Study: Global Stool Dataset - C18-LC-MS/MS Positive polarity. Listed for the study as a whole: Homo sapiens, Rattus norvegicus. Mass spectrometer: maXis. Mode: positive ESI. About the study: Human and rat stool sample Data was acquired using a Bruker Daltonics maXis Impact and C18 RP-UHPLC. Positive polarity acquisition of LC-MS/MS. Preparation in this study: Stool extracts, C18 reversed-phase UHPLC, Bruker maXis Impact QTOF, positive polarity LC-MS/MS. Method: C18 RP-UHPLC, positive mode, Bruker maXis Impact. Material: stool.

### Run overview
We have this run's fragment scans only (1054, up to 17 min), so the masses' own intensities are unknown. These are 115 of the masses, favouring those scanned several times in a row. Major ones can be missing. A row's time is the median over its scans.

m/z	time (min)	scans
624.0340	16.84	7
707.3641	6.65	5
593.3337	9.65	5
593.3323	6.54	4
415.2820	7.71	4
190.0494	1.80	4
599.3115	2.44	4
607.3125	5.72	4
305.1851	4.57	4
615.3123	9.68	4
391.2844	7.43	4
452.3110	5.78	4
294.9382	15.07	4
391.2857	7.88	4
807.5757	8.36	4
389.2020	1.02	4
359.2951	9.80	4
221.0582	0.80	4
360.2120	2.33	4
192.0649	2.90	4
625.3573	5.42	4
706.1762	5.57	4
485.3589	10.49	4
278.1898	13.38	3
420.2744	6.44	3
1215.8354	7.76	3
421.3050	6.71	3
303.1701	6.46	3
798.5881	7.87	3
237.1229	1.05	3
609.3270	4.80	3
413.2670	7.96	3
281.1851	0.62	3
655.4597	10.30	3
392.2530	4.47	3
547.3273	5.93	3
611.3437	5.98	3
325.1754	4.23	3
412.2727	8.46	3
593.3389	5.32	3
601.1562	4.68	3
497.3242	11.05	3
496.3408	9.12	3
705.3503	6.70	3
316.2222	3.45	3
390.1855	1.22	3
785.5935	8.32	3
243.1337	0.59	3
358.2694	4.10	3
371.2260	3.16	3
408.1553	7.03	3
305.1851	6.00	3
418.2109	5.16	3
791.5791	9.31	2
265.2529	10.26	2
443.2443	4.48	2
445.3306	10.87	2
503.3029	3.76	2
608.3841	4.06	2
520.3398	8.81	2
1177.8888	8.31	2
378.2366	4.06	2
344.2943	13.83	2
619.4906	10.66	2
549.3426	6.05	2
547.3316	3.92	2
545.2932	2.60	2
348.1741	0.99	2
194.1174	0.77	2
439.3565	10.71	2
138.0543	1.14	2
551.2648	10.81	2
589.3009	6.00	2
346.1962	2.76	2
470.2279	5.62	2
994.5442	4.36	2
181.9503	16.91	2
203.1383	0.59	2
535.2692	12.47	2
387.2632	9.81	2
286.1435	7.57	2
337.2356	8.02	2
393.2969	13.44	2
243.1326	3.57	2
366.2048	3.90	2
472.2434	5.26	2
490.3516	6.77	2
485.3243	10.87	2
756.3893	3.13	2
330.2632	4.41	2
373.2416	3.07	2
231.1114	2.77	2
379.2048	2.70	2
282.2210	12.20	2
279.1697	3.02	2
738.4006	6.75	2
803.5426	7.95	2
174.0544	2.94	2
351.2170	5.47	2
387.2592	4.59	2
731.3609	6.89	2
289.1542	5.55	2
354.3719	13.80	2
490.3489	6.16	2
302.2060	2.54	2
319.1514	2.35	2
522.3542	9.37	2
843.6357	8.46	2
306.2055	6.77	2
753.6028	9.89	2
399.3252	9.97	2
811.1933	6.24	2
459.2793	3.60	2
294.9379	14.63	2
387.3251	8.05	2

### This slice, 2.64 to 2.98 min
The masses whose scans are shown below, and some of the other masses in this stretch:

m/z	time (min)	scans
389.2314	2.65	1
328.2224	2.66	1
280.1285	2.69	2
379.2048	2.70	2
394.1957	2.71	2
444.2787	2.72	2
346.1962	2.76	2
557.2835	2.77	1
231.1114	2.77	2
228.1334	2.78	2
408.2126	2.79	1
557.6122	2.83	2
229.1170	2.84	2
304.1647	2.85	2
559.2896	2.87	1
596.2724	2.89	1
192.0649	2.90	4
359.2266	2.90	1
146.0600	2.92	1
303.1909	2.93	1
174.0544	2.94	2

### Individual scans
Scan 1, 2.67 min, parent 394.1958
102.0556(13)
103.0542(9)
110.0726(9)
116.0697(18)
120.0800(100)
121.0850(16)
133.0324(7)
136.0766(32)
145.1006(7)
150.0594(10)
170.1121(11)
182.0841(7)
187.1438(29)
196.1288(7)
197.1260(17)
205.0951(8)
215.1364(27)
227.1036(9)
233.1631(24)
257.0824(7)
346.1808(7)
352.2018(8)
Best ion formula, uncertain: C19H28N3O6+. Estimated probability 0.54.
Peaks: 233.1631 C14H21N2O+; 196.1288 C6H18N3O4+; 187.1438 C9H19N2O2+; 145.1006 C11H13+; 120.0800 C8H10N+; 116.0697 C5H10NO2+; 103.0542 C8H7+; 102.0556 C4H8NO2+

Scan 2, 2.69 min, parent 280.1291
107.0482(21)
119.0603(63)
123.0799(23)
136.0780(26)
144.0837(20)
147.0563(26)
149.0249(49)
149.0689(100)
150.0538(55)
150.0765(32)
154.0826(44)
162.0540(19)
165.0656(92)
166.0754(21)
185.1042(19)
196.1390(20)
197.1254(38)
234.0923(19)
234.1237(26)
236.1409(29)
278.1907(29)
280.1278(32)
Best ion formula, uncertain: C13H18N3O4+. A better scan would help confirm this.

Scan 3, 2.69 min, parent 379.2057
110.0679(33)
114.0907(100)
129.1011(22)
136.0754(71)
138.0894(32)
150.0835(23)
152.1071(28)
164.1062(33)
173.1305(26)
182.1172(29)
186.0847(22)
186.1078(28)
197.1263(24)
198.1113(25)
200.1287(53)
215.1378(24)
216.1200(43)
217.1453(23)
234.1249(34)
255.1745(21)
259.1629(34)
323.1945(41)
Best ion formula, uncertain: C16H31N2O8+. A better scan would help confirm this.

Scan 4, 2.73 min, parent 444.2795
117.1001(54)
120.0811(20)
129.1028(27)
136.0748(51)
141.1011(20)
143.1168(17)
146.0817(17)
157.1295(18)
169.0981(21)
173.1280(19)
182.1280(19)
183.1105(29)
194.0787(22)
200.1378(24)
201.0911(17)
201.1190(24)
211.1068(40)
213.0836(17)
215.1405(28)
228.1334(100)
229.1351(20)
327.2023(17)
Low-mass fragments fit 120.0811 C8H10N+. Often a marker: 120.0811 (phenylalanine immonium); isomers are possible. No confident formula. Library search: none.

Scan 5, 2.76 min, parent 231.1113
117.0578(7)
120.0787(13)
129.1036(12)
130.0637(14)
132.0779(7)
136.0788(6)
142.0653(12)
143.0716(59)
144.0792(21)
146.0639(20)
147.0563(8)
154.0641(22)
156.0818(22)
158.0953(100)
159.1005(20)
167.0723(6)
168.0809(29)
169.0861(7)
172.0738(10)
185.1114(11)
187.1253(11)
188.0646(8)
Tentatively Tetrahydroharman-3-carboxylic acid, CC1NC(C(=O)O)Cc2c1[nH]c1ccccc21 (C13H14N2O2, [M+H]+). A better scan would help confirm this. Estimated probability 0.68.
Possible structures for C13H14N2O2 [M+H]+ (probability): Tetrahydroharman-3-carboxylic acid, CC1NC(C(=O)O)Cc2c1[nH]c1ccccc21 68%; CC1NCC(C(=O)O)c2c1[nH]c1ccccc21 6%; none of these 26%
Peaks: 168.0809 C12H10N+; 158.0953 C11H12N+; 154.0641 C11H8N+; 143.0716 C10H9N+•; 142.0653 C10H8N+; 130.0637 C9H8N+

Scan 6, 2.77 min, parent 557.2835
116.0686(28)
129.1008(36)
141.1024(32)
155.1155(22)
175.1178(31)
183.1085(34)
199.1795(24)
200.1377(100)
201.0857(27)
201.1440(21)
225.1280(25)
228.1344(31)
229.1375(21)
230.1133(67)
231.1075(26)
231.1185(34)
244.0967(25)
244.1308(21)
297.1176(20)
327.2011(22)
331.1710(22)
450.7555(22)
Low-mass fragments fit 141.1024 C7H13N2O+. No confident formula. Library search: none.

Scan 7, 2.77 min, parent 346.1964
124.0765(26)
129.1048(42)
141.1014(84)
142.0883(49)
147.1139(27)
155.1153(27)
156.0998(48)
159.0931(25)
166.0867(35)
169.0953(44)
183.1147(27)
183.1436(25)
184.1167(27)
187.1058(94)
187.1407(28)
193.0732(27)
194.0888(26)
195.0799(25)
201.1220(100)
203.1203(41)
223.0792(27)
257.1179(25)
Best ion formula, uncertain: C15H28N3O6+. Much of the strong signal is not assigned to this ion.

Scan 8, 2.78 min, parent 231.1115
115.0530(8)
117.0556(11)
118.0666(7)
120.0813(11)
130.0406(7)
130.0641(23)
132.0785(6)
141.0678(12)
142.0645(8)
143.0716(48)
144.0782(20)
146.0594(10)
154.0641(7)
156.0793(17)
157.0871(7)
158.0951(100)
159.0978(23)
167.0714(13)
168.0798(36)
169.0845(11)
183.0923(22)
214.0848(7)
Likely Tetrahydroharman-3-carboxylic acid, CC1NC(C(=O)O)Cc2c1[nH]c1ccccc21 (C13H14N2O2, [M+H]+). Estimated probability 0.70. Likely class: Harmala alkaloids.
Possible structures for C13H14N2O2 [M+H]+ (probability): Tetrahydroharman-3-carboxylic acid, CC1NC(C(=O)O)Cc2c1[nH]c1ccccc21 70%; CC1c2c([nH]c3ccccc23)CNC1C(=O)O 4%; none of these 26%
Peaks: 214.0848 C13H12NO2+; 168.0798 C12H10N+; 158.0951 C11H12N+; 154.0641 C11H8N+; 146.0594 C9H8NO+; 143.0716 C10H9N+•; 142.0645 C10H8N+; 130.0641 C9H8N+ indolylmethyl (quinolinium); 120.0813 C8H10N+; 115.0530 C9H7+

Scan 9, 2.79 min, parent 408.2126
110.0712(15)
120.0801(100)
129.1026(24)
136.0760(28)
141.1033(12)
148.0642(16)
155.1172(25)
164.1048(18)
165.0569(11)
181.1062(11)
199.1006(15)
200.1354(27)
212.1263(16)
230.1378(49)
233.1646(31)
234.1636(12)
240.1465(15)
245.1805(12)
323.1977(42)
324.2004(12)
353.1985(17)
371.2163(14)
Best ion formula, uncertain: C20H30N3O6+. Estimated probability 0.54.
Possible structures for C20H29N3O6 [M+H]+ (probability): Phe-Leu-Glu, CC(C)CC(NC(=O)C(N)Cc1ccccc1)C(=O)NC(CCC(=O)O)C(=O)O 23%; Phe-Ile-Glu, CCC(C)C(NC(=O)C(N)Cc1ccccc1)C(=O)NC(CCC(=O)O)C(=O)O 6%; Leu-Phe-Glu, CC(C)CC(N)C(=O)NC(Cc1ccccc1)C(=O)NC(CCC(=O)O)C(=O)O 3%; none of these 68%
Peaks: 240.1465 C12H20N2O3+•; 233.1646 C14H21N2O+; 230.1378 C11H20NO4+; 212.1263 C11H18NO3+; 181.1062 C7H17O5+; 165.0569 C12H7N+•; 155.1172 C8H15N2O+; 136.0760 C8H10NO+; 129.1026 C6H13N2O+; 120.0801 C8H10N+; 110.0712 C5H8N3+

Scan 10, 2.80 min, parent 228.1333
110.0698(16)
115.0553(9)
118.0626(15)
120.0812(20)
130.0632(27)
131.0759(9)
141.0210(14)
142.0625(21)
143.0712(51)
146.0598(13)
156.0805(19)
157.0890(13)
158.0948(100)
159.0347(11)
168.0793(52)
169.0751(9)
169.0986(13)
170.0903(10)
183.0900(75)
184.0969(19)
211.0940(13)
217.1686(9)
Low-mass fragments fit 120.0812 C8H10N+. Often a marker: 120.0812 (phenylalanine immonium); isomers are possible. No confident formula. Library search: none.

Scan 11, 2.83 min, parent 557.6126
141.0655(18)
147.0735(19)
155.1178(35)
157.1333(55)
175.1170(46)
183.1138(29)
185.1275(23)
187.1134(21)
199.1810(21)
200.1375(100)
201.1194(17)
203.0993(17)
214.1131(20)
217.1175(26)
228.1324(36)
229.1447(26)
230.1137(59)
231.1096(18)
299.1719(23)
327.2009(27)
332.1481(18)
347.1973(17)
Low-mass fragments fit 157.1333 C8H17N2O+, 155.1178 C8H15N2O+, 141.0655 C6H9N2O2+. No confident formula. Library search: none.

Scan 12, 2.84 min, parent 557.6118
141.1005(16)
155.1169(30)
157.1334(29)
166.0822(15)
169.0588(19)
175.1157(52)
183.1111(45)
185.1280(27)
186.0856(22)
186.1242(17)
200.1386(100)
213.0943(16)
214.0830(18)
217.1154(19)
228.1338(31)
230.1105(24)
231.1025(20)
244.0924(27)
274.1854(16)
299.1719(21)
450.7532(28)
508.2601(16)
Low-mass fragments fit 157.1334 C8H17N2O+. No confident formula. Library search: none.

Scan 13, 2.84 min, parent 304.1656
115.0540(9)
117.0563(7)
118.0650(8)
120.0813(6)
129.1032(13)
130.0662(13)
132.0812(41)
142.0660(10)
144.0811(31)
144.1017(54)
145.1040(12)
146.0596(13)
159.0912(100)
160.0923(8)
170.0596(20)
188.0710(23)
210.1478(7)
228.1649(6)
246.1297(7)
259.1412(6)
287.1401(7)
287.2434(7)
Ion C16H22N3O3+, likely [M+H]+ of C16H21N3O3; structure open. Estimated probability 0.70. Likely class: Carboxylic acids and derivatives.
Possible structures for C16H21N3O3 [M+H]+ (probability): tryptophylvaline, CC(C)C(NC(=O)C(N)Cc1c[nH]c2ccccc12)C(=O)O 21%; Val-trp, CC(C)C(N)C(=O)NC(Cc1c[nH]c2ccccc12)C(=O)O 14%; 2-(2-aminopentanoylamino)-3-(1H-indol-3-yl)propanoic acid, CCCC(N)C(=O)NC(Cc1c[nH]c2ccccc12)C(=O)O 3%; none of these 62%
Peaks: 210.1478 C12H20NO2+; 188.0710 C11H10NO2+; 170.0596 C11H8NO+; 159.0912 C10H11N2+; 146.0596 C9H8NO+; 144.1017 C7H14NO2+; 144.0811 C10H10N+; 132.0812 C9H10N+; 120.0813 C8H10N+; 118.0650 C8H8N+; 115.0540 C9H7+

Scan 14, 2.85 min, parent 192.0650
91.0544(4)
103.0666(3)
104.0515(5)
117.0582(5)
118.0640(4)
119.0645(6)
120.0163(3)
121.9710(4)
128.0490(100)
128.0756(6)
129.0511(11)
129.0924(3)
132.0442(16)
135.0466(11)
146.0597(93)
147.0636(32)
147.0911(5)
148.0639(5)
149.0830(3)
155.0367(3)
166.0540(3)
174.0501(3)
Ion C10H10NO3+, likely [M+H]+ of C10H9NO3; structure open. A better scan would help confirm this. Estimated probability 0.82.
Possible structures for C10H9NO3 [M+H]+ (probability): (2-oxo-2,3-dihydro-1H-indol-3-yl)acetic acid, O=C(O)CC1C(O)=Nc2ccccc21 10%; none of these 90%
Peaks: 146.0597 C9H8NO+; 132.0442 C8H6NO+; 128.0490 C9H6N+; 91.0544 C7H7+

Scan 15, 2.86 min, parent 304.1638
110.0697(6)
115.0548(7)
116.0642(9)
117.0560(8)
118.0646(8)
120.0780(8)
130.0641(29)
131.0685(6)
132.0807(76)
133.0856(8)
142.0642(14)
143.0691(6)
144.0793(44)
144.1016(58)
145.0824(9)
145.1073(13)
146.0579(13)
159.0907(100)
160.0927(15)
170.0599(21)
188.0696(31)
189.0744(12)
Ion C16H22N3O3+, likely [M+H]+ of C16H21N3O3; structure open. Estimated probability 0.70. Likely class: Carboxylic acids and derivatives.
Possible structures for C16H21N3O3 [M+H]+ (probability): tryptophylvaline, CC(C)C(NC(=O)C(N)Cc1c[nH]c2ccccc12)C(=O)O 21%; Val-trp, CC(C)C(N)C(=O)NC(Cc1c[nH]c2ccccc12)C(=O)O 14%; 2-(2-aminopentanoylamino)-3-(1H-indol-3-yl)propanoic acid, CCCC(N)C(=O)NC(Cc1c[nH]c2ccccc12)C(=O)O 3%; none of these 62%
Peaks: 188.0696 C11H10NO2+; 170.0599 C11H8NO+; 159.0907 C10H11N2+; 144.1016 C7H14NO2+; 142.0642 C10H8N+; 132.0807 C9H10N+; 130.0641 C9H8N+; 118.0646 C8H8N+; 115.0548 C9H7+

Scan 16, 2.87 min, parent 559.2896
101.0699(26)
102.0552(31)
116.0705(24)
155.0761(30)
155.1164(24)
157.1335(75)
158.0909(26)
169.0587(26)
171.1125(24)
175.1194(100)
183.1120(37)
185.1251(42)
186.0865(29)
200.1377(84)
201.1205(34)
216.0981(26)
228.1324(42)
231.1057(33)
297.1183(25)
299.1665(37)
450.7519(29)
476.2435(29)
Low-mass fragments fit 157.1335 C8H17N2O+, 116.0705 C5H10NO2+, 102.0552 C4H8NO2+, 101.0699 C4H9N2O+. No confident formula. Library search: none.

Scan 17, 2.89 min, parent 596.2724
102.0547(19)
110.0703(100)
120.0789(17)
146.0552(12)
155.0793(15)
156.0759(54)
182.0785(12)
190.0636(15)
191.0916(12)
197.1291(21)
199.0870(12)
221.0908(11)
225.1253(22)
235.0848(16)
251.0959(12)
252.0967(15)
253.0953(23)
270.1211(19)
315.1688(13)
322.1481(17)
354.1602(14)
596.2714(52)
Low-mass fragments fit 156.0759 C6H10N3O2+, 110.0703 C5H8N3+, 102.0547 C4H8NO2+. Often a marker: 110.0703 (histidine immonium); isomers are possible. No confident formula. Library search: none.

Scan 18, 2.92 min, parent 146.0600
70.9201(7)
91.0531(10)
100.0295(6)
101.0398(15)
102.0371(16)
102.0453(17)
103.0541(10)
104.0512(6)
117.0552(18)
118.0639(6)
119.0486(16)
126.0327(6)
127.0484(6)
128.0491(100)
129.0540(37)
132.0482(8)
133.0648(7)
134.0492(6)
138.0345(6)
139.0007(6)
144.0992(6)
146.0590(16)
The ion is C9H8NO+. May be an in-source fragment. Estimated probability 1.00.
Peaks: 146.0590 C9H8NO+ (precursor); 128.0491 C9H6N+; 119.0486 C8H7O+; 118.0639 C8H8N+; 103.0541 C8H7+; 102.0453 C8H6+•; 91.0531 C7H7+

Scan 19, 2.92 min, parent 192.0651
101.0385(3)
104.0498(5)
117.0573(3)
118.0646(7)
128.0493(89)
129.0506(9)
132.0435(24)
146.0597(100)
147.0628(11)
C10H9NO3, seen as [M+H]+. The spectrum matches (2-oxo-2,3-dihydro-1H-indol-3-yl)acetic acid, O=C(O)CC1C(O)=Nc2ccccc21 (MSI level 2). A positional isomer or stereoisomer could give the same spectrum. (Organoheterocyclic compounds / Indoles and derivatives).
Peaks: 146.0597 C9H8NO+; 132.0435 C8H6NO+ (*C1C(O)=Nc2ccccc21); 128.0493 C9H6N+; 118.0646 C8H8N+; 104.0498 C7H6N+; 101.0385 C8H5+

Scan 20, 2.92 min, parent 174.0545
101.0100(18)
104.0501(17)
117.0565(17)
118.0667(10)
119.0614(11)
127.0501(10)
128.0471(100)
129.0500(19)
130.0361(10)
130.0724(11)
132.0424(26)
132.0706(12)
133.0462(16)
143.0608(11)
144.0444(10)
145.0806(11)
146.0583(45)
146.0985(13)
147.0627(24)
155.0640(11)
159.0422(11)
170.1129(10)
Elutes with scan 19, and the two masses fit one molecule, C10H9NO3, as [M+H]+ there and [M+H-H2O]+ here. That would make the ion C10H8NO2+.

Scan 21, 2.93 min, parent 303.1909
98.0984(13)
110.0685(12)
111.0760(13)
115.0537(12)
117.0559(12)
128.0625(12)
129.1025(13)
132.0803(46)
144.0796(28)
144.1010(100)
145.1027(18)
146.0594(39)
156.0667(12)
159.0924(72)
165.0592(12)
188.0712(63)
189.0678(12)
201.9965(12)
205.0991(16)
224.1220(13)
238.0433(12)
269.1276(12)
Best ion formula, uncertain: C14H27N2O5+. A better scan would help confirm this.

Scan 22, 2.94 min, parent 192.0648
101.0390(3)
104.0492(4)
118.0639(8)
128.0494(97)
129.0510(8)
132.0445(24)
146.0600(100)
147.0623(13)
Putatively (2-oxo-2,3-dihydro-1H-indol-3-yl)acetic acid (C10H9NO3, [M+H]+): O=C(O)CC1C(O)=Nc2ccccc21. (Organoheterocyclic compounds > Indoles and derivatives).
Peaks: 146.0600 C9H8NO+; 132.0445 C8H6NO+ (*C1C(O)=Nc2ccccc21); 128.0494 C9H6N+; 118.0639 C8H8N+; 104.0492 C7H6N+; 101.0390 C8H5+

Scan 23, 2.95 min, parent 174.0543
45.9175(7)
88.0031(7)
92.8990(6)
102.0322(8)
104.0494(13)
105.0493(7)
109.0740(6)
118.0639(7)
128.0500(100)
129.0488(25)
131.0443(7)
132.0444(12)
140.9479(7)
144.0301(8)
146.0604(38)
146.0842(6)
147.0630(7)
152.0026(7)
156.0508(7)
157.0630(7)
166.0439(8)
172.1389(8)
Appears at about the same time as scan 19, and together they fit one molecule, C10H9NO3, as [M+H]+ there and [M+H-H2O]+ here. That would make the ion C10H8NO2+.
Possible structures (probability): 1-Nitroso-2-naphthol, O=Nc1c(O)ccc2ccccc12 as [M+H]+ 7%; (2-oxo-2,3-dihydro-1H-indol-3-yl)acetic acid, O=C(O)CC1C(O)=Nc2ccccc21 as [M+H-H2O]+ 7%; 2-quinolinecarboxylic acid, O=C(O)c1ccc2ccccc2n1 as [M+H]+ 4%; none of these 82%
Peaks: 146.0604 C9H8NO+; 132.0444 C8H6NO+; 128.0500 C9H6N+; 118.0639 C8H8N+; 104.0494 C7H6N+

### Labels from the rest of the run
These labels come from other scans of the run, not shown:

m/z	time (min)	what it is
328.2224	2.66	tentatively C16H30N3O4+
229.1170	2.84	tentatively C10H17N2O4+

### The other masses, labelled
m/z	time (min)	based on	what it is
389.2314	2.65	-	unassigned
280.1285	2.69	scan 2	tentatively C13H18N3O4+
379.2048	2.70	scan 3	tentatively C16H31N2O8+
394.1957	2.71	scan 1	tentatively C19H28N3O6+
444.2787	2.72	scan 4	unassigned
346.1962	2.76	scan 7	tentatively C15H28N3O6+ (the spectrum may be mixed)
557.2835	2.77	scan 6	unassigned
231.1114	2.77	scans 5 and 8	likely Tetrahydroharman-3-carboxylic acid, C13H14N2O2 [M+H]+
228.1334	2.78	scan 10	unassigned
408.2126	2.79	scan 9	tentatively C20H30N3O6+
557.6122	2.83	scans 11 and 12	unassigned
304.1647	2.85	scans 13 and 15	probably C16H21N3O3 [M+H]+
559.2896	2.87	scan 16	unassigned
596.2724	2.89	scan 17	unassigned
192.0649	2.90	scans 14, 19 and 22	putatively (2-oxo-2,3-dihydro-1H-indol-3-yl)acetic acid, C10H9NO3 [M+H]+
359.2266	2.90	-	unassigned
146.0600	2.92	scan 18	C9H8NO+
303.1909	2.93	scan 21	tentatively C14H27N2O5+
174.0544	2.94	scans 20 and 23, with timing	probably [M+H-H2O]+ of the molecule that gives 192.0649 (putatively (2-oxo-2,3-dihydro-1H-indol-3-yl)acetic acid)

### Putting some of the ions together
- At 2.90 min, 2 masses probably come from one molecule, putatively (2-oxo-2,3-dihydro-1H-indol-3-yl)acetic acid (C10H9NO3): 192.0649 [M+H]+ and 174.0544 [M+H-H2O]+.